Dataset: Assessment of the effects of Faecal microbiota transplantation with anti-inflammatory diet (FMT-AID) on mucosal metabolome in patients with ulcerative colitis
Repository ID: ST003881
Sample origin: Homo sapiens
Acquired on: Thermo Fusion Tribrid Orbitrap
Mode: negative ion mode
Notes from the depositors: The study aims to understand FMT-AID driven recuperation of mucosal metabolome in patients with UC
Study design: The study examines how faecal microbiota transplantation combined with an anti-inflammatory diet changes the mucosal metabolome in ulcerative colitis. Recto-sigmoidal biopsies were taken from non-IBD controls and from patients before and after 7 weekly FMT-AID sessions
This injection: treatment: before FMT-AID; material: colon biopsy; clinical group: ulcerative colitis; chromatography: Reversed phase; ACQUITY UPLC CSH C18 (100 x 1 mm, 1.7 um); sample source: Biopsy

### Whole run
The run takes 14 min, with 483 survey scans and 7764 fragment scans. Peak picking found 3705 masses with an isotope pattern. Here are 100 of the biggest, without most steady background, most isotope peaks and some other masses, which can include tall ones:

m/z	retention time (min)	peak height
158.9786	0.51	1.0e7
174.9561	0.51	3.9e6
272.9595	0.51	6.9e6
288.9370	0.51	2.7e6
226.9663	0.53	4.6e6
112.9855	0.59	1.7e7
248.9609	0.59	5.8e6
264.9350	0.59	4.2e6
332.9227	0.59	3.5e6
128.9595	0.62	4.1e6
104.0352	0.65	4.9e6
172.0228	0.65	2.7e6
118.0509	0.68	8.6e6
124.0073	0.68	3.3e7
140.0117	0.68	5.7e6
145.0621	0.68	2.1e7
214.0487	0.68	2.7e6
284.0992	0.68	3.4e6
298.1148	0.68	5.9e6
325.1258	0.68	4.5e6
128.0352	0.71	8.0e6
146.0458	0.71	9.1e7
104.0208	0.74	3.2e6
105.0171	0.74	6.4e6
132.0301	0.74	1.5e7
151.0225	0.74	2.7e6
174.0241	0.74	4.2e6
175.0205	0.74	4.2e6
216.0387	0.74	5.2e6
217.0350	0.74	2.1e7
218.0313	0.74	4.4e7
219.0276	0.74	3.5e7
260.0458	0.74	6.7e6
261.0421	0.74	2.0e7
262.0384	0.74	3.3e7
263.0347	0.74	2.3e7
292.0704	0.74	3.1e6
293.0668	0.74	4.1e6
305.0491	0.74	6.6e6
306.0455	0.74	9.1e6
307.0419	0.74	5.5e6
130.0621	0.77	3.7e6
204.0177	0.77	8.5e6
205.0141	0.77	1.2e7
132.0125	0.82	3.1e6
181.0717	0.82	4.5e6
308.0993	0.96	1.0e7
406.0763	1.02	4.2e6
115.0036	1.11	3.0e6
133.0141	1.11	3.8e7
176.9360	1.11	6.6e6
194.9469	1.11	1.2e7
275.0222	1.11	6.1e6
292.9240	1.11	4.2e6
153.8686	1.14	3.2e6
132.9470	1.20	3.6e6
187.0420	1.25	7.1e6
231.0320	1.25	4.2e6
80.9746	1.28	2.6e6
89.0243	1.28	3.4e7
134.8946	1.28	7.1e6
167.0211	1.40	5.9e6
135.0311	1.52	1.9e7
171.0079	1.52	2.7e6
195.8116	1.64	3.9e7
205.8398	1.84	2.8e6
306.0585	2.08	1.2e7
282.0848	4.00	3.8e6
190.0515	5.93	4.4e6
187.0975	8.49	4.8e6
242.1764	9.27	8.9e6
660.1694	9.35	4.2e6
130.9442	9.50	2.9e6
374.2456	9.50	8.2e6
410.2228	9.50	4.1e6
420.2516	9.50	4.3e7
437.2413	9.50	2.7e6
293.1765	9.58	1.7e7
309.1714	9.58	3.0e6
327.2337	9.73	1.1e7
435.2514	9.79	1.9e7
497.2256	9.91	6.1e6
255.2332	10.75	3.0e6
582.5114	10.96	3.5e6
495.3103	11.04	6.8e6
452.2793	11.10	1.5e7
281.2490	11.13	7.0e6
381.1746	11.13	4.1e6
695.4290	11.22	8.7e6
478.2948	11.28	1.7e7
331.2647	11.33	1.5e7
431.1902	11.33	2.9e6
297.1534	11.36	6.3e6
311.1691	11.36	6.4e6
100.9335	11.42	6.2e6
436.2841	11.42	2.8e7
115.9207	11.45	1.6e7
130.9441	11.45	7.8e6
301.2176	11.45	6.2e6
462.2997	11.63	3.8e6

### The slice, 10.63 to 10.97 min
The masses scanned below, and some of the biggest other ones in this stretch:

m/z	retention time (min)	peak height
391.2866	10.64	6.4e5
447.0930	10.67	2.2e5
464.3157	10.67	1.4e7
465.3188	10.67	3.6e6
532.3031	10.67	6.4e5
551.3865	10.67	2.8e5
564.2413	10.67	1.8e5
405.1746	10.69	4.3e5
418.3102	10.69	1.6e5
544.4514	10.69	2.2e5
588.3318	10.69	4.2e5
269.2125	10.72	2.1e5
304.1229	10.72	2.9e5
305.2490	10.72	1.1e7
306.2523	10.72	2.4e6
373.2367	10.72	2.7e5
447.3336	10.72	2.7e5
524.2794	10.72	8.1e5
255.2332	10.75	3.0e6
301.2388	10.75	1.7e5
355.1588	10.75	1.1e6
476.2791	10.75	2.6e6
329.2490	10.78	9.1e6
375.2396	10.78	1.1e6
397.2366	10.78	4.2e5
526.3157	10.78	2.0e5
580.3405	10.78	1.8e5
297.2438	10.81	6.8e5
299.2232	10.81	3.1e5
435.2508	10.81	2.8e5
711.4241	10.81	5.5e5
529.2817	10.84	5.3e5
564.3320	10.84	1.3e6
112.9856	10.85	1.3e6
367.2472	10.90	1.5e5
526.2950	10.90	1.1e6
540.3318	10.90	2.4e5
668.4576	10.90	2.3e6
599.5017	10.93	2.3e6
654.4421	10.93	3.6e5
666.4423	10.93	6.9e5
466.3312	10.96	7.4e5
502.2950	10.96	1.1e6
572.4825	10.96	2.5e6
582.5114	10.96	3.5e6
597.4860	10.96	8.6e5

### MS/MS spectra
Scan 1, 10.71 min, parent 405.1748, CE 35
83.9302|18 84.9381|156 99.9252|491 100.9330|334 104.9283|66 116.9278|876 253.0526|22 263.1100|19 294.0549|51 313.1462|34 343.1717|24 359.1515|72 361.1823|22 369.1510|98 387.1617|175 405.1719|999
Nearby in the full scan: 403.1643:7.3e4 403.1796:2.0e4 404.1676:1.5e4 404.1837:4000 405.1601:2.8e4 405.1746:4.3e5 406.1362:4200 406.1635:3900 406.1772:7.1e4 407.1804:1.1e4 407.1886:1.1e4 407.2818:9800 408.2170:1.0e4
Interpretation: Losses from the precursor: H2O to 387.1617, 2 H2O to 369.1510.

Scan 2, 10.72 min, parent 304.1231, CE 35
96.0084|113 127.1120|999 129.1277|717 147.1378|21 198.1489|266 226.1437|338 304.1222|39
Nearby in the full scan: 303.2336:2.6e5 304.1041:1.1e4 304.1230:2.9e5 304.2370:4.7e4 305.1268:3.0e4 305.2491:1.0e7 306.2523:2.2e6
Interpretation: Formula C13H23NO5S ([M-H]-), rings plus double bonds: 3. No structure assigned.
Peak assignments:
- 96.0084 C4H2NO2-
- 127.1120 C8H15O-
- 129.1277 C8H17O-
- 198.1489 C11H20NO2-
- 226.1437 C12H20NO3- (loss of CH2O2S)
- 304.1222 C13H22NO5S- precursor

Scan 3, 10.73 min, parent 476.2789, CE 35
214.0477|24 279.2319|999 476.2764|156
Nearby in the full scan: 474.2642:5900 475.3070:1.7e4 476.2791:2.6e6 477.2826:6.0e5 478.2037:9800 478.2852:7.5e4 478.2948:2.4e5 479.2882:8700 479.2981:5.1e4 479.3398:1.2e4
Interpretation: Likely formula C23H44NO7P ([M-H]-, ion C23H43NO7P-).
Peak assignments:
- 279.2319 C18H31O2-
- 476.2764 C23H43NO7P- precursor

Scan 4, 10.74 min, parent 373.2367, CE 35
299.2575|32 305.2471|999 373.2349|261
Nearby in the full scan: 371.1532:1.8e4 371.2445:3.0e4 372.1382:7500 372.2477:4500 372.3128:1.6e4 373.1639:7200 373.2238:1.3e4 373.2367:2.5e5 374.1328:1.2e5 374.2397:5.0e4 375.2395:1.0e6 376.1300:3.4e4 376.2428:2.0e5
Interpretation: A weak lead: FA 20:3, C20H34O2, [M-H+HCOONa]-. This ion alone may not settle the call.
Peak assignments:
- 305.2471 C20H33O2- (loss of CHNaO2)
- 373.2349 C21H34NaO4- precursor

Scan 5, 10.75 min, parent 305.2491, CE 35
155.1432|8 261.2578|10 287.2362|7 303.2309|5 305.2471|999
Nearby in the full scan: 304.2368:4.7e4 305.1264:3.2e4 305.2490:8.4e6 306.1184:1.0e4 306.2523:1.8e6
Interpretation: Comes out with scan 4, and the two masses fit one molecule, C20H34O2, as [M-H+HCOONa]- there and [M-H]- here. A weak lead: FA 20:3, C20H34O2, [M-H]-.
Peak assignments:
- 155.1432 C10H19O-
- 261.2578 C19H33- (loss of CO2)
- 287.2362 C20H31O- (loss of H2O)
- 305.2471 C20H33O2- precursor

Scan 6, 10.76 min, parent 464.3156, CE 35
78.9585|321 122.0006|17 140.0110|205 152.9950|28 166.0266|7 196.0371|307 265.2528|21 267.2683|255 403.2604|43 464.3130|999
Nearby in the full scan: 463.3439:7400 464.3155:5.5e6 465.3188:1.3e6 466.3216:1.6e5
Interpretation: The ion is C23H47NO6P-.
Peak assignments:
- 78.9585 O3P-
- 122.0006 C2H5NO3P-
- 140.0110 C2H7NO4P-
- 152.9950 C3H6O5P-
- 196.0371 C5H11NO5P-
- 265.2528 C18H33O-
- 267.2683 C18H35O-
- 403.2604 C21H40O5P- (loss of C2H7NO)
- 464.3130 C23H47NO6P- precursor

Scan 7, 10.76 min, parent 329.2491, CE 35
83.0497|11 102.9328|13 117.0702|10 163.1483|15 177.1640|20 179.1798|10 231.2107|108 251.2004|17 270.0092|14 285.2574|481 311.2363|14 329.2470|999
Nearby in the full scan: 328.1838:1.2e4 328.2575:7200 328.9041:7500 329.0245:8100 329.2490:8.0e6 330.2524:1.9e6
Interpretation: The ion is C22H33O2-. Possibly formed in the source.
Peak assignments:
- 177.1640 C13H21-
- 231.2107 C17H27- (loss of C5H6O2)
- 285.2574 C21H33- (loss of CO2)
- 329.2470 C22H33O2- precursor

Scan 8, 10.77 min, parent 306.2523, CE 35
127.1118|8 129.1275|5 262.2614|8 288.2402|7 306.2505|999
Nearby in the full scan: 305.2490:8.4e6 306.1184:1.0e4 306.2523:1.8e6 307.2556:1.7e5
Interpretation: The ion is C20H33O2-. The selected precursor is its M+1 isotope peak.

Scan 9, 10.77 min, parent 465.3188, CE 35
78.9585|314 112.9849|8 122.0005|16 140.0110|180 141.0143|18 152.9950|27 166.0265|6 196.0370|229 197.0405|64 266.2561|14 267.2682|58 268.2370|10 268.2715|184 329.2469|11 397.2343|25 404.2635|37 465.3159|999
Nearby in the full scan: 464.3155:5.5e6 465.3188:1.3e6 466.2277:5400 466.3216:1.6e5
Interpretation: The ion is C23H47NO6P-. The selected precursor is its M+1 isotope peak.

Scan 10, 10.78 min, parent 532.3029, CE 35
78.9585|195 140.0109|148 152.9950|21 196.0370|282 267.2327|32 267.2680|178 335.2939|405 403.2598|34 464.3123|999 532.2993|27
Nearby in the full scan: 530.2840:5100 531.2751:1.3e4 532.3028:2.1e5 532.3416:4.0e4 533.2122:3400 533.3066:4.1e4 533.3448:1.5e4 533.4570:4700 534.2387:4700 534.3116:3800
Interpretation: Elutes with scan 6, and together they fit one molecule, C22H46NO4P, as [M+HCOO]- there and [M+HCOO+HCOONa]- here. From this scan alone: A weak lead: LPE O-18:1, C23H48NO6P, [M-H+HCOONa]-. This ion alone may not settle the call.
Peak assignments:
- 78.9585 O3P-
- 267.2680 C18H35O-
- 335.2939 C22H39O2-
- 464.3123 C23H47NO6P- (loss of CHNaO2)
- 532.2993 C24H48NNaO8P- precursor

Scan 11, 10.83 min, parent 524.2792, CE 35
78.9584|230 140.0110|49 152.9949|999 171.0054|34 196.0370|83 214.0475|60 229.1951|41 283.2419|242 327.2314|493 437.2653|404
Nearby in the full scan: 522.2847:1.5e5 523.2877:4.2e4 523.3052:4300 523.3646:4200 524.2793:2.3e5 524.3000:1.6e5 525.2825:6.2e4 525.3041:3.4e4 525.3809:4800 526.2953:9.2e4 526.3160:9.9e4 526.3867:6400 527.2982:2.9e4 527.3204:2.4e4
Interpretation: Lipid: LPE 22:6 (C27H44NO7P, [M-H]-).
Peak assignments:
- 78.9584 O3P-
- 140.0110 C2H7NO4P-
- 152.9949 C3H6O5P-
- 196.0370 C5H11NO5P-
- 214.0475 C5H13NO6P-
- 229.1951 C17H25-
- 283.2419 C21H31-
- 327.2314 C22H31O2-

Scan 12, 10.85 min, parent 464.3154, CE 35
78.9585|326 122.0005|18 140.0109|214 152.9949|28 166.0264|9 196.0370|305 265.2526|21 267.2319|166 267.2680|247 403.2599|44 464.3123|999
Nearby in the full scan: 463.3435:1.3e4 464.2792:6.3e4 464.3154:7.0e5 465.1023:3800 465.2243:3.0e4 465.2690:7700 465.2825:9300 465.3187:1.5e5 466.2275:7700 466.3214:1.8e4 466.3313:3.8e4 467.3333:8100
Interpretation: Elutes with scan 10, and the two masses fit one molecule, C23H48NO6P, as [M-H+HCOONa]- there and [M-H]- here. The ion is then C23H47NO6P-.
Peak assignments:
- 78.9585 O3P-
- 122.0005 C2H5NO3P-
- 140.0109 C2H7NO4P-
- 152.9949 C3H6O5P-
- 196.0370 C5H11NO5P-
- 265.2526 C18H33O-
- 267.2319 C17H31O2-
- 267.2680 C18H35O-
- 403.2599 C21H40O5P- (loss of C2H7NO)
- 464.3123 C23H47NO6P- precursor

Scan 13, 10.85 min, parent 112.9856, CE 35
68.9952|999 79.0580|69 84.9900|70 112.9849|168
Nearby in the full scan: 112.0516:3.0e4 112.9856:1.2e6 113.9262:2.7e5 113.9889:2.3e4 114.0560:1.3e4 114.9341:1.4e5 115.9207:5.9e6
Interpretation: The ion is C2F3O2-.
Peak assignments:
- 68.9952 CF3- (loss of CO2)
- 84.9900 CF3O- (loss of CO)
- 112.9849 C2F3O2- precursor

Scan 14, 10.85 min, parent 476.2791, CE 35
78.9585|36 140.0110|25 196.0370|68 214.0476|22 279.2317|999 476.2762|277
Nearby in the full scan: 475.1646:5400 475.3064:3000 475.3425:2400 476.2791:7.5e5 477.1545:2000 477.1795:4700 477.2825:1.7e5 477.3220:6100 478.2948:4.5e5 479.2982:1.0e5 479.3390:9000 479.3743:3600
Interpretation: Level 3: LPE 18:2 | C23H44NO7P | [M-H]-.
Peak assignments:
- 196.0370 C5H11NO5P-
- 279.2317 C18H31O2-
- 476.2762 C23H43NO7P- precursor

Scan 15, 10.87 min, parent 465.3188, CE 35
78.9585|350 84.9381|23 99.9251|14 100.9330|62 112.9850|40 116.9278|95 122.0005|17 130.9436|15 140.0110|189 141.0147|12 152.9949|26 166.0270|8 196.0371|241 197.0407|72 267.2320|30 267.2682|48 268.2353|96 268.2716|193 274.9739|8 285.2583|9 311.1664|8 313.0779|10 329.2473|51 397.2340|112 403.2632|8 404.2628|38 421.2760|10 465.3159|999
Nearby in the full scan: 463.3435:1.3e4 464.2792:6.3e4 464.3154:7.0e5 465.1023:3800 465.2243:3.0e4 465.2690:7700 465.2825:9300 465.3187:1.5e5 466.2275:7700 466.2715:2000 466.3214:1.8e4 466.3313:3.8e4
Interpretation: A weak lead: LPE O-18:1, C23H48NO6P, [M-H]-. The selected precursor is its M+1 isotope peak.

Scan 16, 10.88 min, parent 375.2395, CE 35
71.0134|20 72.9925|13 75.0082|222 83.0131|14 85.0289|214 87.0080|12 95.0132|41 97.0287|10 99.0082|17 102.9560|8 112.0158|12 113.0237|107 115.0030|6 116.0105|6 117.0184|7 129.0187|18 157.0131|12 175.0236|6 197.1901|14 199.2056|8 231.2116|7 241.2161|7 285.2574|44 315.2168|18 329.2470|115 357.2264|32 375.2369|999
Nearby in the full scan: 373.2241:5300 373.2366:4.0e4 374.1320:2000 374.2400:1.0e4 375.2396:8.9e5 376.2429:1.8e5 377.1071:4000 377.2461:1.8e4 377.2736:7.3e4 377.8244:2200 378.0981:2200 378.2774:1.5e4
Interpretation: Likely formula C19H36O7 ([M-H]-, ion C19H35O7-).
Peak assignments:
- 71.0134 C3H3O2-
- 72.9925 C2HO3-
- 75.0082 C2H3O3-
- 83.0131 C4H3O2-
- 85.0289 C4H5O2-
- 87.0080 C3H3O3-
- 95.0132 C5H3O2-
- 97.0287 C5H5O2-
- 99.0082 C4H3O3-
- 113.0237 C5H5O3-
- 129.0187 C5H5O4-
- 157.0131 C6H5O5-
- 197.1901 C13H25O-
- 315.2168 C17H31O5- (loss of C2H4O2)
- 357.2264 C19H33O6- (loss of H2O)
- 375.2369 C19H35O7- precursor

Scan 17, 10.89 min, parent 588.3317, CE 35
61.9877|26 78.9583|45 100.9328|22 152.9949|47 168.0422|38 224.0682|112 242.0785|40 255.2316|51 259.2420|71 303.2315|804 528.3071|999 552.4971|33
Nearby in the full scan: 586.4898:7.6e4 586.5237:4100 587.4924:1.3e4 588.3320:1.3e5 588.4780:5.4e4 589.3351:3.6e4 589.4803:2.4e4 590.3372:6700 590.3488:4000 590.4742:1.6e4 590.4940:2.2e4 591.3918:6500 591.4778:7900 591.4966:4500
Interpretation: lysophosphatidylcholine; LPC 20:4; C28H50NO7P; [M+HCOO]-.
Peak assignments:
- 78.9583 O3P-
- 152.9949 C3H6O5P-
- 224.0682 C7H15NO5P-
- 242.0785 C7H17NO6P-
- 255.2316 C16H31O2-
- 259.2420 C19H31-
- 303.2315 C20H31O2-
- 528.3071 C27H47NO7P- (loss of C2H4O2)

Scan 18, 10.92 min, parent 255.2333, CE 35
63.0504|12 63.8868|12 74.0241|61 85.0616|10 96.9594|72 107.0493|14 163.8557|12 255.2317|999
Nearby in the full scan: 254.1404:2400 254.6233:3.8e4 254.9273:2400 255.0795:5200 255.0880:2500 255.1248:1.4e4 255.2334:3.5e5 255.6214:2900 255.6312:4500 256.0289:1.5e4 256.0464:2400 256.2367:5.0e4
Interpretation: Ion formula probably C16H31O2-. Possibly formed in the source.

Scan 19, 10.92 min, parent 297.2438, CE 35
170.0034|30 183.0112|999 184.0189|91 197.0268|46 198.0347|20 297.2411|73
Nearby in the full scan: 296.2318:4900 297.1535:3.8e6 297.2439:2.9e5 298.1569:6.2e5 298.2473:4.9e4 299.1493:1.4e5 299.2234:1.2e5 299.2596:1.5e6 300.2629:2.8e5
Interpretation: The ion is C18H33O3-. Possibly formed in the source. The spectrum may be mixed.

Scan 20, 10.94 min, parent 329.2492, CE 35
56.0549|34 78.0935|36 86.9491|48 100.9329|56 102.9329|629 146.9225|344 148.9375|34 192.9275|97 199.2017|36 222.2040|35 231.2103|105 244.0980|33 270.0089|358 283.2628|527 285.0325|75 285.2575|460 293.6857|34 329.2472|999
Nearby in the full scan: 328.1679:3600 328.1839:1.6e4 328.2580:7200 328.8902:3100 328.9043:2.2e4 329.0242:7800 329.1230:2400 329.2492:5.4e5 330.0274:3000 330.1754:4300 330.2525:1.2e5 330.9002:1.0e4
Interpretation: The ion is C22H33O2-. Some main peaks are unassigned, so the spectrum may be mixed.

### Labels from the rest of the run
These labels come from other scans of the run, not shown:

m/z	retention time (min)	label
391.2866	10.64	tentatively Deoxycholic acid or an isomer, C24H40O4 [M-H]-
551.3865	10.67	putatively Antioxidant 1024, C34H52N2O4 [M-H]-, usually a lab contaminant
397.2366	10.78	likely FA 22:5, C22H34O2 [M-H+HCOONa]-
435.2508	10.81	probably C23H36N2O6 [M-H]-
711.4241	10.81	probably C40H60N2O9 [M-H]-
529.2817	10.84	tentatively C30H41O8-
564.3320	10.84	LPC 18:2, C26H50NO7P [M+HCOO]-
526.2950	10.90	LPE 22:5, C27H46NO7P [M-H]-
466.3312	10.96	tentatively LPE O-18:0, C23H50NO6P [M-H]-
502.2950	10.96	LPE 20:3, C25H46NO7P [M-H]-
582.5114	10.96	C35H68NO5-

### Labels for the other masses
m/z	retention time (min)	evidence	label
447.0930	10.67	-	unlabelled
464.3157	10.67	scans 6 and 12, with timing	probably [M-H]- of the molecule that gives 532.3031 (tentatively LPE O-18:1)
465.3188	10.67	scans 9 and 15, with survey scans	probably an isotope peak of 464.3157
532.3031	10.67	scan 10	tentatively LPE O-18:1, C23H48NO6P [M-H+HCOONa]-
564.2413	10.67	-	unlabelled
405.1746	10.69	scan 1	unlabelled
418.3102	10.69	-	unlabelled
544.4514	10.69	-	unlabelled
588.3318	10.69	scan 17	LPC 20:4, C28H50NO7P [M+HCOO]-
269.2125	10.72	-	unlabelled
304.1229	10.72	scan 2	probably C13H23NO5S [M-H]-
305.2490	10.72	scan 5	tentatively FA 20:3, C20H34O2 [M-H]-
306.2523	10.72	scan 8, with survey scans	probably an isotope peak of 305.2490
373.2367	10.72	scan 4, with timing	probably [M-H+HCOONa]- of the molecule that gives 305.2490 (tentatively FA 20:3)
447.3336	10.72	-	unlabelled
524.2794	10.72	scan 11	LPE 22:6, C27H44NO7P [M-H]-
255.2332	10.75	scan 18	tentatively C16H31O2-
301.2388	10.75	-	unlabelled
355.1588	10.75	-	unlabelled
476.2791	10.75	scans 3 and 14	LPE 18:2, C23H44NO7P [M-H]-
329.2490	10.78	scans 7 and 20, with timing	probably [M-H]- of the molecule that gives 397.2366 (likely FA 22:5)
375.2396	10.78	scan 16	probably C19H36O7 [M-H]-
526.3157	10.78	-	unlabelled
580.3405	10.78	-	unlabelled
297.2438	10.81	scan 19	probably C18H33O3- (the spectrum may be mixed)
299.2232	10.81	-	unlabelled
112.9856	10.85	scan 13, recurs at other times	C2F3O2- (perhaps background, or a peak's tail)
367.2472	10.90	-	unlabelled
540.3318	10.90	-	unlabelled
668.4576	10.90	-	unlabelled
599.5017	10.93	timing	probably [M+NO3]- of the molecule that gives 582.5114 (C34H67NO3)
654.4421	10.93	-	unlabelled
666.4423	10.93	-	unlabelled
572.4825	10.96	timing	probably [M+Cl]- of the molecule that gives 582.5114 (C34H67NO3)
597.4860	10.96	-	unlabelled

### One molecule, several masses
- At 10.67 min, 2 masses probably come from one molecule, tentatively LPE O-18:1 (C23H48NO6P): 532.3031 [M-H+HCOONa]- and 464.3157 [M-H]-.
- At 10.72 min, 2 masses probably come from one molecule, tentatively FA 20:3 (C20H34O2): 305.2490 [M-H]- and 373.2367 [M-H+HCOONa]-.
- At 10.78 min, 2 masses probably come from one molecule, likely FA 22:5 (C22H34O2): 397.2366 [M-H+HCOONa]- and 329.2490 [M-H]-.
- At 10.96 min, 3 masses probably come from one molecule, C34H67NO3: 582.5114 [M+HCOO]-, 572.4825 [M+Cl]- and 599.5017 [M+NO3]-.